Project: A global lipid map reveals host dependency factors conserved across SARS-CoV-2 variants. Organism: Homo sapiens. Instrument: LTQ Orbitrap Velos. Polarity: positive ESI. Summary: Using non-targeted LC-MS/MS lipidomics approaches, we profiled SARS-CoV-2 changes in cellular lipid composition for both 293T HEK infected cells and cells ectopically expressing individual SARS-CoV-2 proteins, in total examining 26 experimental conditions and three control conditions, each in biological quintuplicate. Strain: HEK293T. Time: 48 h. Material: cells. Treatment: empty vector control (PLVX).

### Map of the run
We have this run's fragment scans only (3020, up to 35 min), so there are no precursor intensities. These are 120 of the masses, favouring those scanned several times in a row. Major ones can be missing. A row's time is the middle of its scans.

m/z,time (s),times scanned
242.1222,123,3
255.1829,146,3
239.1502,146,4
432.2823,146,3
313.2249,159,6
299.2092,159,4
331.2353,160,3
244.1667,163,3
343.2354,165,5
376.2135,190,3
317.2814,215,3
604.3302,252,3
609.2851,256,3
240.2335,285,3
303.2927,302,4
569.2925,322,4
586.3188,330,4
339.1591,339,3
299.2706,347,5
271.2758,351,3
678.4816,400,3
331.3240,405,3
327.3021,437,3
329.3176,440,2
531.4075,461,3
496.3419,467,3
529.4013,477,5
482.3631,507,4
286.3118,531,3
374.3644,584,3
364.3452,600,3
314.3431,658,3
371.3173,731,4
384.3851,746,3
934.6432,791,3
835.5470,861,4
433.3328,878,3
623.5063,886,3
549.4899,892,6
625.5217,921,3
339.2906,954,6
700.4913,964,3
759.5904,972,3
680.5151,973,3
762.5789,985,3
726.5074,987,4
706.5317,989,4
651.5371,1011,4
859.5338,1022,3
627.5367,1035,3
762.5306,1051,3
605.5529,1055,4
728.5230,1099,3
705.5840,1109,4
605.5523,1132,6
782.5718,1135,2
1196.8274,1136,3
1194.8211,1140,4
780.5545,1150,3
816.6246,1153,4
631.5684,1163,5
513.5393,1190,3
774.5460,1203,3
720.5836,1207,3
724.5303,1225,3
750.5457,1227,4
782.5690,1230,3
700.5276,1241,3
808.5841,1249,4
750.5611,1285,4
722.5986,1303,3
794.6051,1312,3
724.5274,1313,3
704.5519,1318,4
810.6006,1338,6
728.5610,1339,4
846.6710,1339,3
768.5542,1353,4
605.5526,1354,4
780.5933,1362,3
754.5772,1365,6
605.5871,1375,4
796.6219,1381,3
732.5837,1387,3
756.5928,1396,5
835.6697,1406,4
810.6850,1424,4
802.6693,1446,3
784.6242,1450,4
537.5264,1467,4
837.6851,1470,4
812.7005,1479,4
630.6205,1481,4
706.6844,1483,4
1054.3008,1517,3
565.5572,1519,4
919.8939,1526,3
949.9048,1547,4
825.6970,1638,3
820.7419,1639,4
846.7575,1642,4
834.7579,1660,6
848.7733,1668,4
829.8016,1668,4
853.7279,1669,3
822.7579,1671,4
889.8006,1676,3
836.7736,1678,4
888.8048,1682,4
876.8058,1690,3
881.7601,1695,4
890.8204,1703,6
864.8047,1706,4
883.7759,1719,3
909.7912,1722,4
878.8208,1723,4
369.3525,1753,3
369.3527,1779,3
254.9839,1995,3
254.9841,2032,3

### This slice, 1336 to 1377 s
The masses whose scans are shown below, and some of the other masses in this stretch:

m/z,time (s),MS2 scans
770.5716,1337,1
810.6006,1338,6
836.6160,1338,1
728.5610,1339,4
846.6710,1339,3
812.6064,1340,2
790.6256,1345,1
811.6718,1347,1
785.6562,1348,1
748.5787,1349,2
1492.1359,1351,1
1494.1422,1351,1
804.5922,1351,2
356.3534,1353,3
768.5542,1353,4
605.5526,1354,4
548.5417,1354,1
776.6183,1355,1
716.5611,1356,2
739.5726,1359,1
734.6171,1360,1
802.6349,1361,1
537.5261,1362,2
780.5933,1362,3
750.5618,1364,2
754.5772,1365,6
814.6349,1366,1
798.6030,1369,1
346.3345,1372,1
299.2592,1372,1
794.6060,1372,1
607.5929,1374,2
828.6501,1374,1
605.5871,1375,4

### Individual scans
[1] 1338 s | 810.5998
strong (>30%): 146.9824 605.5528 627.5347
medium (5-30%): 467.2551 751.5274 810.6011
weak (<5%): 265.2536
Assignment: Best ion formula, uncertain: C44H86NNaO8P+. This scan alone may not settle the call. (p = 0.82).
Peak formulas, by exact mass: 146.9824: C2H5NaO4P+; 467.2551: C23H41NaO6P+; 751.5274: C41H77NaO8P+; 810.6011: C44H86NNaO8P+ precursor

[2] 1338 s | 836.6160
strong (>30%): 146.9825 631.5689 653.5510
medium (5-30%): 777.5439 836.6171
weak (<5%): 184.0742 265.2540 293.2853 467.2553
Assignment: C46H88NNaO8P+; most likely C46H88NO8P as [M+Na]+. No structure assigned. (p = 0.82). Class: Glycerophospholipids. This scan alone may not settle the call.
Peak formulas, by exact mass: 146.9825: C2H5NaO4P+; 467.2553: C23H41NaO6P+; 777.5439: C43H79NaO8P+; 836.6171: C46H88NNaO8P+ precursor

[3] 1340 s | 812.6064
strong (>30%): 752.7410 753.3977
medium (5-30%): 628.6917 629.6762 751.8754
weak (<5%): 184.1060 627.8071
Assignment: Best ion formula, uncertain: C44H86NNaO8P+. The selected precursor is its M+2 isotope peak.

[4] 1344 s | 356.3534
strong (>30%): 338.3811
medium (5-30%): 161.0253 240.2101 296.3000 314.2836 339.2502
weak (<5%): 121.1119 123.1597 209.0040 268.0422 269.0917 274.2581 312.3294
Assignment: Ion formula C22H46NO2+; adduct and structure open. Some main peaks are unassigned, so the spectrum may be mixed.

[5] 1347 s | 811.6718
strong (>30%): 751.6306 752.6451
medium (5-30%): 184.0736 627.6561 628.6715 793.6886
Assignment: Ion formula C47H92N2O6P+; adduct and structure open. This scan alone may not settle the call.

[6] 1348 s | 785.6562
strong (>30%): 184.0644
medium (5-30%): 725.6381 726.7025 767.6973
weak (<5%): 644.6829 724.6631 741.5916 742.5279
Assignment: Likely the lipid SM 40:2;O2 (C45H89N2O6P, [M+H]+). (p = 0.81).
Peak formulas, by exact mass: 184.0644: C11H8N2O+•; 725.6381: C43H86N2O4P+

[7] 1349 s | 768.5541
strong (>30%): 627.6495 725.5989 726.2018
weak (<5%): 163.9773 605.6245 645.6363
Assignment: Ion formula C41H80NNaO8P+; adduct and structure open. This scan alone may not settle the call. Some main peaks are unassigned, so the spectrum may be mixed.

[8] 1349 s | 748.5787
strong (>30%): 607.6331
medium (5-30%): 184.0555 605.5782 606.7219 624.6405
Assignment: Best ion formula, uncertain: C41H81NO8P+. The selected precursor is its M+2 isotope peak.

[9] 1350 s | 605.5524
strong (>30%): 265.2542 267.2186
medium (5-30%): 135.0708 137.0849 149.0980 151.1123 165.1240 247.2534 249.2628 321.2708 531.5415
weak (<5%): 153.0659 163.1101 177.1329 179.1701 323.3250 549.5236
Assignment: Best ion formula, uncertain: C39H73O4+. (p = 0.79).
Peak formulas, by exact mass: 151.1123: C10H15O+; 265.2542: C18H33O+

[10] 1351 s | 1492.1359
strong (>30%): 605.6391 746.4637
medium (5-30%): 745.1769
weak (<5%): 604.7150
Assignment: Ion formula C82H161N2O16P2+; adduct and structure open. Another ion of the same compound would help confirm this. Some main peaks are unassigned, so the spectrum may be mixed.

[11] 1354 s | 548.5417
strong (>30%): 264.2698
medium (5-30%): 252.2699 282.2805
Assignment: Cer 18:1;O2/18:0, C36H71NO3, [M+H-H2O]+; ceramide by its class-specific fragments. Double-bond positions are not determined.
Peak formulas, by exact mass: 252.2699: C17H34N+; 264.2698: C18H34N+; 282.2805: C18H36NO+

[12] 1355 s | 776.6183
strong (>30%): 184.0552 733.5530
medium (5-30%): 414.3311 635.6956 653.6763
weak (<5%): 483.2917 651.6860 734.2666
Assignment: Best ion formula, uncertain: C43H87NO8P+. Some main peaks are unassigned, so the spectrum may be mixed.

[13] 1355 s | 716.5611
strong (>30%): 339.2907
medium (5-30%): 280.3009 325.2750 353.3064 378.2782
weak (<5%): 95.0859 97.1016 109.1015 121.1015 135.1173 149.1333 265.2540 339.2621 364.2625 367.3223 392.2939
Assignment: C40H79NO7P+; most likely C40H78NO7P as [M+H]+. No structure assigned. (p = 0.99). Class: Glycerophospholipids.
Peak formulas, by exact mass: 280.3009: C19H38N+; 325.2750: C20H37O3+; 339.2907: C21H39O3+; 353.3064: C22H41O3+; 378.2782: C19H41NO4P+

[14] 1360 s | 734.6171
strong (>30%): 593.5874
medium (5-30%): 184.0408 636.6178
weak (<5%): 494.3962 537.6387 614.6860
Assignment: Unassigned.

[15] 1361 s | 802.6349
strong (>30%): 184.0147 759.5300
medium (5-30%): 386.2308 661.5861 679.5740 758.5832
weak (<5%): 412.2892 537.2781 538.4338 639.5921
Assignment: Best ion formula, uncertain: C45H89NO8P+. This scan alone may not settle the call.

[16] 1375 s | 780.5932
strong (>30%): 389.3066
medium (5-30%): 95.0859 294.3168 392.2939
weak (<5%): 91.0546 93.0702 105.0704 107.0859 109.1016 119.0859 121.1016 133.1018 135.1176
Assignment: Ion formula C45H83NO7P+; adduct and structure open. (p = 1.00). Class: Glycerophospholipids.
Peak formulas, by exact mass: 93.0702: C7H9+; 95.0859: C7H11+; 121.1016: C9H13+; 294.3168: C20H40N+; 389.3066: C25H41O3+; 392.2939: C20H43NO4P+

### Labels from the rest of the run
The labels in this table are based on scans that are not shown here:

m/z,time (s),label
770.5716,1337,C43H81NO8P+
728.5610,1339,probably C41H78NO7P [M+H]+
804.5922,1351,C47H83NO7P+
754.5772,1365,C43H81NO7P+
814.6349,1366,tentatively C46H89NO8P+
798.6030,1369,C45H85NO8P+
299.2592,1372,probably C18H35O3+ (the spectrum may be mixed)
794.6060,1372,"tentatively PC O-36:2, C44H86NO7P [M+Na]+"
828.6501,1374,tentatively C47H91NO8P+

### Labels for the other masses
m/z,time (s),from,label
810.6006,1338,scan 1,tentatively C44H86NNaO8P+
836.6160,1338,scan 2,probably C46H88NO8P [M+Na]+
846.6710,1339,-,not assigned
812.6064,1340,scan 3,perhaps an isotope peak of C44H86NNaO8P+
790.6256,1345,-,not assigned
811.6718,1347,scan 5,probably C47H92N2O6P+
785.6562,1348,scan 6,"likely SM 40:2;O2, C45H89N2O6P [M+H]+"
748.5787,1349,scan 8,perhaps an isotope peak of C41H81NO8P+
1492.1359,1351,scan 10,probably C82H161N2O16P2+ (the spectrum may be mixed)
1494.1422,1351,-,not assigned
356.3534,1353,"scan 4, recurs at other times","probably C22H46NO2+ (the spectrum may be mixed) (perhaps background, or a peak's tail)"
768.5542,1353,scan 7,probably C41H80NNaO8P+ (the spectrum may be mixed)
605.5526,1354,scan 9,tentatively C39H73O4+
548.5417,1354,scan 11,"Cer 18:1;O2/18:0, C36H71NO3 [M+H-H2O]+"
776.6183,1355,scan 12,tentatively C43H87NO8P+ (the spectrum may be mixed)
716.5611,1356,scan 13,probably C40H78NO7P [M+H]+
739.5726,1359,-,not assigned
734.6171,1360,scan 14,not assigned
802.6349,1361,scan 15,tentatively C45H89NO8P+
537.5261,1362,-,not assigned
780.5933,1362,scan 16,C45H83NO7P+
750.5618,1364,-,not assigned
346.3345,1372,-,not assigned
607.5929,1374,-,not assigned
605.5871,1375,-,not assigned